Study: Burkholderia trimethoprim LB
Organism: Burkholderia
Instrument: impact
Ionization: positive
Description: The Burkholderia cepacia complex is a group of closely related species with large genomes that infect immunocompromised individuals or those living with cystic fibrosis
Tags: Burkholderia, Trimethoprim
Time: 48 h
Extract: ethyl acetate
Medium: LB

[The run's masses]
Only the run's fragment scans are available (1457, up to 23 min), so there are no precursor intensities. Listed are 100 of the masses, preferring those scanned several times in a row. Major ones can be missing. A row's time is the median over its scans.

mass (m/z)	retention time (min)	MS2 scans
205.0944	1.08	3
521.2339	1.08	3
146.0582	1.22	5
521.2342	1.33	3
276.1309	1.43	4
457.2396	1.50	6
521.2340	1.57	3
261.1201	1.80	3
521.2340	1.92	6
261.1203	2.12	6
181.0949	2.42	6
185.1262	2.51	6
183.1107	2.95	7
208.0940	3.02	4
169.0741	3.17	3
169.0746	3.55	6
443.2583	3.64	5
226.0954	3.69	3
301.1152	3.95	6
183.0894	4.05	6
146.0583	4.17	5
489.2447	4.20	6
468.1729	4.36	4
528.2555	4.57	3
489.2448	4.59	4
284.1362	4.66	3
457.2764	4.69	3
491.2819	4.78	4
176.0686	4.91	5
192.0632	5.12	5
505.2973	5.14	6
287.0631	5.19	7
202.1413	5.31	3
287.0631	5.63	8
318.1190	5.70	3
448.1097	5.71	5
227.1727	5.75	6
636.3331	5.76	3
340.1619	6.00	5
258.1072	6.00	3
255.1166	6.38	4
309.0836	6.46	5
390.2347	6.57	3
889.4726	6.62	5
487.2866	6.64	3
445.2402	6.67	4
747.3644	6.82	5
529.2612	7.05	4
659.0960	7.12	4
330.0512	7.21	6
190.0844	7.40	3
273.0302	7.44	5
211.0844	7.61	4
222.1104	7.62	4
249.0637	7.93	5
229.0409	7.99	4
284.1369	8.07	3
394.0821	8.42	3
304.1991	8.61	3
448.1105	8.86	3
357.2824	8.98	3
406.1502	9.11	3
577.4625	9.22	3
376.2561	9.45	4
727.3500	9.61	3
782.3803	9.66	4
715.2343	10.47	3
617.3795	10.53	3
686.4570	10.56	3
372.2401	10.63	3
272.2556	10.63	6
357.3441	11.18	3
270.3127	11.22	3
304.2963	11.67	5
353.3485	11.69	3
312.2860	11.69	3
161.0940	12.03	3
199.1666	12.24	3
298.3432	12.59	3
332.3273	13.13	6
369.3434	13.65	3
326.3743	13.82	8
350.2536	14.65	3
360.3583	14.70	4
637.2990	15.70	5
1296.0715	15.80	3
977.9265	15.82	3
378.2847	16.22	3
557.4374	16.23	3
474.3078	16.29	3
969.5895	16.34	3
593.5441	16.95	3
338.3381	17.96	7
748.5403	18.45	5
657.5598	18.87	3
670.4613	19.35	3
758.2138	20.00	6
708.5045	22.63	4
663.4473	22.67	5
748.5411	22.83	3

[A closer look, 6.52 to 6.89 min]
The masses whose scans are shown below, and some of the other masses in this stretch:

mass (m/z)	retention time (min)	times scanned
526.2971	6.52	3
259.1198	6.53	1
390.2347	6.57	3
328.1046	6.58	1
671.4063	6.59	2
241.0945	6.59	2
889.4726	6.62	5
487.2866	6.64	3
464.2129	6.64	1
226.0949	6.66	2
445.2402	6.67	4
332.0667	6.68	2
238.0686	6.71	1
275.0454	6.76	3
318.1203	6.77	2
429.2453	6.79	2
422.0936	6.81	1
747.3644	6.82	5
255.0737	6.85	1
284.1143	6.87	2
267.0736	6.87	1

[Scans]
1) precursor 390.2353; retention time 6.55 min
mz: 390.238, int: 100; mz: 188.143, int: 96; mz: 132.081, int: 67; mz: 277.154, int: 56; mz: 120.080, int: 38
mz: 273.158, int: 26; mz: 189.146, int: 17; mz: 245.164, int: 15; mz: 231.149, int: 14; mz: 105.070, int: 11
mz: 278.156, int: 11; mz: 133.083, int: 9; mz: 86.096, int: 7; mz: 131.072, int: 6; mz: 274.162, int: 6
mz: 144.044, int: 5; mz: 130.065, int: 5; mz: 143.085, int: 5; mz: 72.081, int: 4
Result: Tentative composition C21H32N3O4+. Confidence 0.78.
Peaks: m/z 390.238 precursor; m/z 277.154 C15H21N2O3+; m/z 273.158 C16H21N2O2+; m/z 245.164 C15H21N2O+; m/z 231.149 C14H19N2O+; m/z 188.143 C13H18N+; m/z 144.044 C9H6NO+; m/z 143.085 C11H11+; m/z 132.081 C9H10N+; m/z 130.065 C9H8N+; m/z 120.080 C8H10N+; m/z 105.070 C8H9+; m/z 86.096 C5H12N+; m/z 72.081 C4H10N+

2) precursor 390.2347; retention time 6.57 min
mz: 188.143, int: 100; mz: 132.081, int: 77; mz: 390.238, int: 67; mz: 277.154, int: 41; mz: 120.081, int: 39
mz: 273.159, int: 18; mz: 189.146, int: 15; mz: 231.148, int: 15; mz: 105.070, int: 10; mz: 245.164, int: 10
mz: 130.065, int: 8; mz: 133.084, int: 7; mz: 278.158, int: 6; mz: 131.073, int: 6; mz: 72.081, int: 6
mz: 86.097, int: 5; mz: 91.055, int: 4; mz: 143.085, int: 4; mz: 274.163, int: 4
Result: Tentative composition C21H32N3O4+. Confidence 0.78.
Peaks: m/z 390.238 precursor; m/z 277.154 C15H21N2O3+; m/z 273.159 C16H21N2O2+; m/z 245.164 C15H21N2O+; m/z 231.148 C14H19N2O+; m/z 188.143 C13H18N+; m/z 143.085 C11H11+; m/z 132.081 C9H10N+; m/z 130.065 C9H8N+; m/z 120.081 C8H10N+; m/z 105.070 C8H9+; m/z 91.055 C7H7+; m/z 86.097 C5H12N+; m/z 72.081 C4H10N+

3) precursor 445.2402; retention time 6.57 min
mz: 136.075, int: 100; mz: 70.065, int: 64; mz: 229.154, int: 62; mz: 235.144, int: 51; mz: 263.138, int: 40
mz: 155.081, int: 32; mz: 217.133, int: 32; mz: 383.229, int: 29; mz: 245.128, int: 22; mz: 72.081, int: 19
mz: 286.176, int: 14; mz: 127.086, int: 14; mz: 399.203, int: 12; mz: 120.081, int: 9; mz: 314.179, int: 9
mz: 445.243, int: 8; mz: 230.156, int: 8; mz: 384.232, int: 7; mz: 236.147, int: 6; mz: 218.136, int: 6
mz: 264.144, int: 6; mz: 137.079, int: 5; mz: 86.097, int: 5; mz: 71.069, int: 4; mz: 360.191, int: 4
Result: Losses from the precursor: C2H6O to 399.203. Low-mass fragments fit 120.081 C8H10N+, 86.097 C5H12N+, 72.081 C4H10N+, 70.065 C4H8N+. Formula candidates: C23H33N4O5+ 0.22. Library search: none.

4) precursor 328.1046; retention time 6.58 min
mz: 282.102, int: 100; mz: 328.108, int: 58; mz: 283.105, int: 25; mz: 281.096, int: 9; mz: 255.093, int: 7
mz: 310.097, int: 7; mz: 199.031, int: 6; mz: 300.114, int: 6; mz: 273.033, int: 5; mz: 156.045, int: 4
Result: Ion C20H14N3O2+, likely [M+H]+ of C20H13N3O2; structure open. Confidence 0.96.
Peaks: m/z 328.108 precursor; m/z 310.097 C20H12N3O+ (loss of H2O); m/z 300.114 C19H14N3O+ (loss of CO); m/z 282.102 C19H12N3+ (loss of CH2O2); m/z 156.045 C10H6NO+
Possible structures for C20H13N3O2 [M+H]+ (probability): 1-(1H-indol-3-yl)-9H-pyrido[3,4-b]indole-3-carboxylic acid, O=C(O)c1cc2c([nH]c3ccccc32)c(-c2c[nH]c3ccccc23)n1 (45%); Bisindolylmaleimide, O=C1N=C(O)C(c2c[nH]c3ccccc23)=C1c1c[nH]c2ccccc12 (7%); 5,8-diphenylpyrido[3,4-d]pyridazine-7-carboxylic acid, O=C(O)c1nc(-c2ccccc2)c2cnncc2c1-c1ccccc1 (5%); O=C1NC(O)c2c1c1c3ccccc3[nH]c1c1[nH]c3ccccc3c21 (3%); other (40%)

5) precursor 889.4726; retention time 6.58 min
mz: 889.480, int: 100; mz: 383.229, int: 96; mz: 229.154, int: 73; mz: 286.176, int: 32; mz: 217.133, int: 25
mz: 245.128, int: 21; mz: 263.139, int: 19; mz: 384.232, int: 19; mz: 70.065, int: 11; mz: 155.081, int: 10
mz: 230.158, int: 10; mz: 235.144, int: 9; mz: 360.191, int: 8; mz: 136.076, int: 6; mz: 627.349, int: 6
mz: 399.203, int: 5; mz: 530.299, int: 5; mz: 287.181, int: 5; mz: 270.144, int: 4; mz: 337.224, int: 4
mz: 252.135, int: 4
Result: Tentatively CCC(C)C(NC(=O)C1CCCN1C(=O)CNC(=O)C1CCCN1C(=O)C(Cc1ccccc1)NC(=O)C1CCCN1C(=O)C(Cc1ccc(O)cc1)NC(=O)C(N)C(C)C)C(=O)O or a related isomer (C46H64N8O10, [M+H]+). Confidence 0.51. Class: Carboxylic acids and derivatives.
Peaks: m/z 889.480 precursor; m/z 337.224 C17H29N4O3+; m/z 263.139 C14H19N2O3+; m/z 252.135 C12H18N3O3+; m/z 245.128 C14H17N2O2+; m/z 235.144 C13H19N2O2+; m/z 229.154 C11H21N2O3+; m/z 217.133 C13H17N2O+; m/z 155.081 C7H11N2O2+; m/z 136.076 C8H10NO+; m/z 70.065 C4H8N+
Possible structures for C46H64N8O10 [M+H]+ (probability): CCC(C)C(NC(=O)C1CCCN1C(=O)CNC(=O)C1CCCN1C(=O)C(Cc1ccccc1)NC(=O)C1CCCN1C(=O)C(Cc1ccc(O)cc1)NC(=O)C(N)C(C)C)C(=O)O (38%); other (62%)

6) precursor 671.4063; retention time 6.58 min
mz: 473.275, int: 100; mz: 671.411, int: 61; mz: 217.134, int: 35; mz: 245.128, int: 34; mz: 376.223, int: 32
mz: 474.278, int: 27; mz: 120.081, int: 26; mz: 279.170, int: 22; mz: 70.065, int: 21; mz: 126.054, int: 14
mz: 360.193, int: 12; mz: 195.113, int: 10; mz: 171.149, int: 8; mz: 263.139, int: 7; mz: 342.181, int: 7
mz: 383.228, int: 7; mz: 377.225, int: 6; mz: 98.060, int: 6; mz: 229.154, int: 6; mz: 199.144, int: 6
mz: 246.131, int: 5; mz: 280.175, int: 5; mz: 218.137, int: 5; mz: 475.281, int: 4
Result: Tentatively CC(C)CC(NC(=O)C(Cc1ccccc1)NC(=O)C1CCCN1C(=O)C1CCCN1C(=O)C(NC(=O)C(N)C(C)C)C(C)C)C(=O)O or a related isomer (C35H54N6O7, [M+H]+). Confidence 0.57. Class: Polypeptides.
Peaks: m/z 671.411 precursor; m/z 473.275 C25H37N4O5+; m/z 383.228 C18H31N4O5+; m/z 376.223 C20H30N3O4+; m/z 342.181 C19H24N3O3+; m/z 279.170 C15H23N2O3+; m/z 263.139 C14H19N2O3+; m/z 245.128 C14H17N2O2+; m/z 229.154 C11H21N2O3+; m/z 217.134 C13H17N2O+; m/z 199.144 C10H19N2O2+; m/z 195.113 C10H15N2O2+; m/z 171.149 C9H19N2O+; m/z 126.054 C6H8NO2+; m/z 120.081 C8H10N+; m/z 98.060 C5H8NO+; m/z 70.065 C4H8N+

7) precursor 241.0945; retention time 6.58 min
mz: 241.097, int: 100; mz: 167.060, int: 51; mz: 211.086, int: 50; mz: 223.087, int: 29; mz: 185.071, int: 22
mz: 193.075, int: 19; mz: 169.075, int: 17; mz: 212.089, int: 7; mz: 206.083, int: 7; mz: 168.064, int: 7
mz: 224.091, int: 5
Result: Ion C14H13N2O2+, likely [M+H]+ of C14H12N2O2; structure open. Confidence 0.99.
Peaks: m/z 241.097 precursor; m/z 223.087 C14H11N2O+ (loss of H2O); m/z 211.086 C13H11N2O+ (loss of CH2O); m/z 206.083 C14H10N2+•; m/z 193.075 C13H9N2+ (loss of CH4O2); m/z 185.071 C11H9N2O+ (loss of C3H4O); m/z 169.075 C11H9N2+ (loss of C3H4O2); m/z 167.060 C11H7N2+ (loss of C3H6O2)
Possible structures for C14H12N2O2 [M+H]+ (probability): 3-hydroxy-1-(9H-pyrido[3,4-b]indol-1-yl)propan-1-one, O=C(CCO)c1nccc2c1[nH]c1ccccc12 (in silico) (19%); other (81%)

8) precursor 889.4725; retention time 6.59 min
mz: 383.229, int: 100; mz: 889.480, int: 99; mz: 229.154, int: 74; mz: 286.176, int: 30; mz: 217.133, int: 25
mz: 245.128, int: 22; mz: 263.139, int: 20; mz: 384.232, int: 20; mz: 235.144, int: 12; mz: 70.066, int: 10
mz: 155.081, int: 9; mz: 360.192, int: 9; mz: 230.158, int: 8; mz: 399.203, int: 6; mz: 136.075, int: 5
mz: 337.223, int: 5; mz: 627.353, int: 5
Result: Tentatively CCC(C)C(NC(=O)C1CCCN1C(=O)CNC(=O)C1CCCN1C(=O)C(Cc1ccccc1)NC(=O)C1CCCN1C(=O)C(Cc1ccc(O)cc1)NC(=O)C(N)C(C)C)C(=O)O or a related isomer (C46H64N8O10, [M+H]+). Confidence 0.51. Class: Carboxylic acids and derivatives.
Peaks: m/z 889.480 precursor; m/z 263.139 C14H19N2O3+; m/z 245.128 C14H17N2O2+; m/z 235.144 C13H19N2O2+; m/z 229.154 C11H21N2O3+; m/z 217.133 C13H17N2O+; m/z 155.081 C7H11N2O2+; m/z 136.075 C8H10NO+; m/z 70.066 C4H8N+
Possible structures for C46H64N8O10 [M+H]+ (probability): CCC(C)C(NC(=O)C1CCCN1C(=O)CNC(=O)C1CCCN1C(=O)C(Cc1ccccc1)NC(=O)C1CCCN1C(=O)C(Cc1ccc(O)cc1)NC(=O)C(N)C(C)C)C(=O)O (38%); other (62%)

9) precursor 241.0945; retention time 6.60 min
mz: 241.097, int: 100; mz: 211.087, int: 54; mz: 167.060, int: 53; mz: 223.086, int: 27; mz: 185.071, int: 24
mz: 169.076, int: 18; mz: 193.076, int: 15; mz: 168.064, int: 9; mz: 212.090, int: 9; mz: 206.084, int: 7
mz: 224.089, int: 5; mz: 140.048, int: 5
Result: Ion C14H13N2O2+, likely [M+H]+ of C14H12N2O2; structure open. Confidence 1.00.
Peaks: m/z 241.097 precursor; m/z 223.086 C14H11N2O+ (loss of H2O); m/z 211.087 C13H11N2O+ (loss of CH2O); m/z 206.084 C14H10N2+•; m/z 193.076 C13H9N2+ (loss of CH4O2); m/z 185.071 C11H9N2O+ (loss of C3H4O); m/z 169.076 C11H9N2+ (loss of C3H4O2); m/z 167.060 C11H7N2+ (loss of C3H6O2)
Possible structures for C14H12N2O2 [M+H]+ (probability): 3-hydroxy-1-(9H-pyrido[3,4-b]indol-1-yl)propan-1-one, O=C(CCO)c1nccc2c1[nH]c1ccccc12 (in silico) (19%); other (81%)

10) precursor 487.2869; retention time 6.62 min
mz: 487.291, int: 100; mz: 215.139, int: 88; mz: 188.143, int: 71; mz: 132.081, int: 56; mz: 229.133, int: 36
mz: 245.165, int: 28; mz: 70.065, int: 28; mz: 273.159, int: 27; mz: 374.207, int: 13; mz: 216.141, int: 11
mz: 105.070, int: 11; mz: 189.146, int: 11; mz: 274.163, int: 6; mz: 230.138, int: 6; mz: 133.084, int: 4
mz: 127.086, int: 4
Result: Ion C26H39N4O5+, likely [M+H]+ of C26H38N4O5; structure open. Confidence 0.77.
Peaks: m/z 487.291 precursor; m/z 374.207 C20H28N3O4+; m/z 273.159 C16H21N2O2+; m/z 245.165 C15H21N2O+; m/z 229.133 C14H17N2O+; m/z 215.139 C10H19N2O3+; m/z 188.143 C13H18N+; m/z 132.081 C9H10N+; m/z 127.086 C6H11N2O+; m/z 105.070 C8H9+; m/z 70.065 C4H8N+

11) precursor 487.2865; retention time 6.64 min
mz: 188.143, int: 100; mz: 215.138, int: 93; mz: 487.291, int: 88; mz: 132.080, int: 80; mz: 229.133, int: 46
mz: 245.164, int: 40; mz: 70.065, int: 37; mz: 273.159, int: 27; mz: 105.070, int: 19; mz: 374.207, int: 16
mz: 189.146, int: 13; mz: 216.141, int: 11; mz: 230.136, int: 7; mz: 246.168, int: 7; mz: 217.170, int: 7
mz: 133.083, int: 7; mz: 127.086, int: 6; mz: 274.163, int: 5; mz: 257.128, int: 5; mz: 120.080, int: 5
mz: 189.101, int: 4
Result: Ion C26H39N4O5+, likely [M+H]+ of C26H38N4O5; structure open. Confidence 0.76.
Peaks: m/z 487.291 precursor; m/z 374.207 C20H28N3O4+; m/z 273.159 C16H21N2O2+; m/z 257.128 C15H17N2O2+; m/z 245.164 C15H21N2O+; m/z 229.133 C14H17N2O+; m/z 217.170 C14H21N2+; m/z 215.138 C10H19N2O3+; m/z 189.101 C11H13N2O+; m/z 188.143 C13H18N+; m/z 132.080 C9H10N+; m/z 127.086 C6H11N2O+; m/z 120.080 C8H10N+; m/z 105.070 C8H9+; m/z 70.065 C4H8N+

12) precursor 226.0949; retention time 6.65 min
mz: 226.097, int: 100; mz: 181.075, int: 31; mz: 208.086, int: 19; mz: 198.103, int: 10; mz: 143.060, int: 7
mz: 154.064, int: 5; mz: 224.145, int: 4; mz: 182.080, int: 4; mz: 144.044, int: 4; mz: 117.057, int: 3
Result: Ion C13H12N3O+, likely [M+H]+ of C13H11N3O; structure open. Confidence 0.98.
Peaks: m/z 226.097 precursor; m/z 208.086 C13H10N3+ (loss of H2O); m/z 198.103 C12H12N3+ (loss of CO); m/z 181.075 C12H9N2+ (loss of CH3NO); m/z 144.044 C9H6NO+ (loss of C4H6N2); m/z 143.060 C9H7N2+ (loss of C4H5NO); m/z 117.057 C8H7N+•

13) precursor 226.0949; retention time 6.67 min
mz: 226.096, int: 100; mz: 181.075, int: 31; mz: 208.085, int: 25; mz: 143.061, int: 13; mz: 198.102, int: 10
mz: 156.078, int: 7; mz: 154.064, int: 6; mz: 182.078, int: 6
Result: Tentative composition C13H12N3O+. This spectrum alone may not be enough to confirm it.

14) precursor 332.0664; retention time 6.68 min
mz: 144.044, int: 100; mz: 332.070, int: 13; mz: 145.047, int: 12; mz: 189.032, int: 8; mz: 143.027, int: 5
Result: Tentatively Indolokine A2, O=C(O)CNC(=O)C1CSC(C(=O)c2c[nH]c3ccccc23)=N1 (C15H13N3O4S, [M+H]+). Confidence 0.61.
Peaks: m/z 332.070 precursor; m/z 144.044 C9H6NO+; m/z 143.027 C5H7N2OS+
Possible structures for C15H13N3O4S [M+H]+ (probability): Indolokine A2, O=C(O)CNC(=O)C1CSC(C(=O)c2c[nH]c3ccccc23)=N1 (61%); other (39%)

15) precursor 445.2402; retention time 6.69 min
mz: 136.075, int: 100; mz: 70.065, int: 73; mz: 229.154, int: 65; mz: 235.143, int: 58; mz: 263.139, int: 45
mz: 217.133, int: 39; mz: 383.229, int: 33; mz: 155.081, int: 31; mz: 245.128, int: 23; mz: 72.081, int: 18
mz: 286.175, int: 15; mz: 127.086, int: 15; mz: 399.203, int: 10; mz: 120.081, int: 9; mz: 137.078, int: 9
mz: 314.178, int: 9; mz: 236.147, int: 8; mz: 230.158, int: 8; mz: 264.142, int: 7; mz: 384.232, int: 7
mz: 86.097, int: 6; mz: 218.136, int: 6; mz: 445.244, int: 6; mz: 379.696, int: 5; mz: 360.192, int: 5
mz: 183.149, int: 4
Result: Losses from the precursor: C2H6O to 399.203. Low-mass fragments fit 120.081 C8H10N+, 86.097 C5H12N+, 72.081 C4H10N+, 70.065 C4H8N+. Formula candidates: C23H33N4O5+ 0.22. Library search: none.

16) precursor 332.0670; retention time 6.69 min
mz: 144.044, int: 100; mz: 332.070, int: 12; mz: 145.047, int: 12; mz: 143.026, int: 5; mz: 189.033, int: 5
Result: Tentatively Indolokine A2, O=C(O)CNC(=O)C1CSC(C(=O)c2c[nH]c3ccccc23)=N1 (C15H13N3O4S, [M+H]+). Confidence 0.61.
Peaks: m/z 332.070 precursor; m/z 144.044 C9H6NO+; m/z 143.026 C5H7N2OS+
Possible structures for C15H13N3O4S [M+H]+ (probability): Indolokine A2, O=C(O)CNC(=O)C1CSC(C(=O)c2c[nH]c3ccccc23)=N1 (61%); other (39%)

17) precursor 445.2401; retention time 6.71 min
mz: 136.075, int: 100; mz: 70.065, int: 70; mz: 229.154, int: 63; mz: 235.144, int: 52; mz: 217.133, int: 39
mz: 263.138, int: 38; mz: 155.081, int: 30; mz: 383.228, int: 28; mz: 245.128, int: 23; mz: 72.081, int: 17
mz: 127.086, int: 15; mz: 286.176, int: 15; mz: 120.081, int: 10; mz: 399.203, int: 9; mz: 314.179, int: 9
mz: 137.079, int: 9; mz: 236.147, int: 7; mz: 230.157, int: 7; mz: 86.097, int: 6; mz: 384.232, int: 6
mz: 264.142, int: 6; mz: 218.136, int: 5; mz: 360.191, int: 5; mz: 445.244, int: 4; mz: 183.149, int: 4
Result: Low-mass fragments fit 120.081 C8H10N+, 86.097 C5H12N+, 72.081 C4H10N+, 70.065 C4H8N+. Formula candidates: C23H33N4O5+ 0.23. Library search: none.

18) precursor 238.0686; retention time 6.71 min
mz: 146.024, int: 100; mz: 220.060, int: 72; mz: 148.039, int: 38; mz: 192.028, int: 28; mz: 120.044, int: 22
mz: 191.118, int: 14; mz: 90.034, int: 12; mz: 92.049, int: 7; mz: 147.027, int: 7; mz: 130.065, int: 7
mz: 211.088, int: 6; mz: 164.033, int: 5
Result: [M+H]+ of C11H11NO5, probably 2-[(2-ethoxy-2-oxoacetyl)amino]benzoic acid, CCOC(=O)C(=O)Nc1ccccc1C(=O)O. Confidence 0.70. Class: Benzene and substituted derivatives.
Peaks: m/z 220.060 C11H10NO4+ (loss of H2O); m/z 192.028 C9H6NO4+ (loss of C2H6O); m/z 164.033 C8H6NO3+ from *C(=O)Nc1ccccc1C(=O)O; m/z 148.039 C8H6NO2+ (loss of C3H6O3); m/z 130.065 C9H8N+; m/z 120.044 C7H6NO+; m/z 92.049 C6H6N+; m/z 90.034 C6H4N+
Possible structures for C11H11NO5 [M+H]+ (probability): 2-[(2-ethoxy-2-oxoacetyl)amino]benzoic acid, CCOC(=O)C(=O)Nc1ccccc1C(=O)O (70%); 2-(2-ethoxycarbonylanilino)-2-oxoacetic acid, CCOC(=O)c1ccccc1NC(=O)C(=O)O (9%); other (21%)

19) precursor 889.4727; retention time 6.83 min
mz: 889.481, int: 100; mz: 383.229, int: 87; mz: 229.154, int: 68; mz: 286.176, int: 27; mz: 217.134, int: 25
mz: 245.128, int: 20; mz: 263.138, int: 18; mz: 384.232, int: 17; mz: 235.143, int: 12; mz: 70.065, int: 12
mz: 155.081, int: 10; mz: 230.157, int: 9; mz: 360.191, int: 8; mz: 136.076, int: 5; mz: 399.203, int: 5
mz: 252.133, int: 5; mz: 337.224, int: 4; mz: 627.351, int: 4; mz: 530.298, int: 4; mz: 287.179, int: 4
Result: Tentatively CCC(C)C(NC(=O)C1CCCN1C(=O)CNC(=O)C1CCCN1C(=O)C(Cc1ccccc1)NC(=O)C1CCCN1C(=O)C(Cc1ccc(O)cc1)NC(=O)C(N)C(C)C)C(=O)O or a related isomer (C46H64N8O10, [M+H]+). Confidence 0.51.
Peaks: m/z 889.481 precursor; m/z 263.138 C14H19N2O3+; m/z 252.133 C12H18N3O3+; m/z 245.128 C14H17N2O2+; m/z 235.143 C13H19N2O2+; m/z 229.154 C11H21N2O3+; m/z 217.134 C13H17N2O+; m/z 155.081 C7H11N2O2+; m/z 136.076 C8H10NO+; m/z 70.065 C4H8N+
Possible structures for C46H64N8O10 [M+H]+ (probability): CCC(C)C(NC(=O)C1CCCN1C(=O)CNC(=O)C1CCCN1C(=O)C(Cc1ccccc1)NC(=O)C1CCCN1C(=O)C(Cc1ccc(O)cc1)NC(=O)C(N)C(C)C)C(=O)O (38%); other (62%)

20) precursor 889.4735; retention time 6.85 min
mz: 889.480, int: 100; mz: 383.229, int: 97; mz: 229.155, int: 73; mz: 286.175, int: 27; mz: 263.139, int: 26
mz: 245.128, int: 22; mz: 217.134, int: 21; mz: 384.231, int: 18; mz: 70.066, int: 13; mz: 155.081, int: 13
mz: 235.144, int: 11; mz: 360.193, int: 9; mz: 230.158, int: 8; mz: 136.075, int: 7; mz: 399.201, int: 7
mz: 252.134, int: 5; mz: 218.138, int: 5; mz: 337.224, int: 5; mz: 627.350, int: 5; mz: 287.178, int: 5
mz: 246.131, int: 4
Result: Tentatively CCC(C)C(NC(=O)C1CCCN1C(=O)CNC(=O)C1CCCN1C(=O)C(Cc1ccccc1)NC(=O)C1CCCN1C(=O)C(Cc1ccc(O)cc1)NC(=O)C(N)C(C)C)C(=O)O or a related isomer (C46H64N8O10, [M+H]+). Confidence 0.51. Class: Carboxylic acids and derivatives.
Peaks: m/z 889.480 precursor; m/z 286.175 C13H24N3O4+; m/z 263.139 C14H19N2O3+; m/z 252.134 C12H18N3O3+; m/z 245.128 C14H17N2O2+; m/z 235.144 C13H19N2O2+; m/z 229.155 C11H21N2O3+; m/z 217.134 C13H17N2O+; m/z 155.081 C7H11N2O2+; m/z 136.075 C8H10NO+; m/z 70.066 C4H8N+
Possible structures for C46H64N8O10 [M+H]+ (probability): CCC(C)C(NC(=O)C1CCCN1C(=O)CNC(=O)C1CCCN1C(=O)C(Cc1ccccc1)NC(=O)C1CCCN1C(=O)C(Cc1ccc(O)cc1)NC(=O)C(N)C(C)C)C(=O)O (38%); other (62%)

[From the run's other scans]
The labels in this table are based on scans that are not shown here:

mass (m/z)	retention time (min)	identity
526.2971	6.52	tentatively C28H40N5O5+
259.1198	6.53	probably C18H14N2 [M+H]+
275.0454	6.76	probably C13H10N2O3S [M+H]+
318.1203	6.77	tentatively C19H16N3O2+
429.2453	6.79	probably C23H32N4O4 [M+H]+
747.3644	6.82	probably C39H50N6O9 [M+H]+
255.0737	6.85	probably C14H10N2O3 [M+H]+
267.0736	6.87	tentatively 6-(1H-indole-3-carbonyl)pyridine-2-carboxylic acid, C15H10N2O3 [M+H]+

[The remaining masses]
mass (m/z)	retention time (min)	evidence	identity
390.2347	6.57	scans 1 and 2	tentatively C21H32N3O4+
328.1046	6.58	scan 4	probably C20H13N3O2 [M+H]+
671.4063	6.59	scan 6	tentatively CC(C)CC(NC(=O)C(Cc1ccccc1)NC(=O)C1CCCN1C(=O)C1CCCN1C(=O)C(NC(=O)C(N)C(C)C)C(C)C)C(=O)O or an isomer, C35H54N6O7 [M+H]+
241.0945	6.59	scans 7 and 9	probably C14H12N2O2 [M+H]+
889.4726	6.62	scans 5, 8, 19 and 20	tentatively CCC(C)C(NC(=O)C1CCCN1C(=O)CNC(=O)C1CCCN1C(=O)C(Cc1ccccc1)NC(=O)C1CCCN1C(=O)C(Cc1ccc(O)cc1)NC(=O)C(N)C(C)C)C(=O)O or an isomer, C46H64N8O10 [M+H]+
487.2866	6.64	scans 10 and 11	probably C26H38N4O5 [M+H]+
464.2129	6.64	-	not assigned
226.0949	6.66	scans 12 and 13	probably C13H11N3O [M+H]+
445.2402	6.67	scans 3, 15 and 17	not assigned
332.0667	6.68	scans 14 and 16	tentatively Indolokine A2, C15H13N3O4S [M+H]+
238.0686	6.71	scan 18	likely 2-[(2-ethoxy-2-oxoacetyl)amino]benzoic acid, C11H11NO5 [M+H]+
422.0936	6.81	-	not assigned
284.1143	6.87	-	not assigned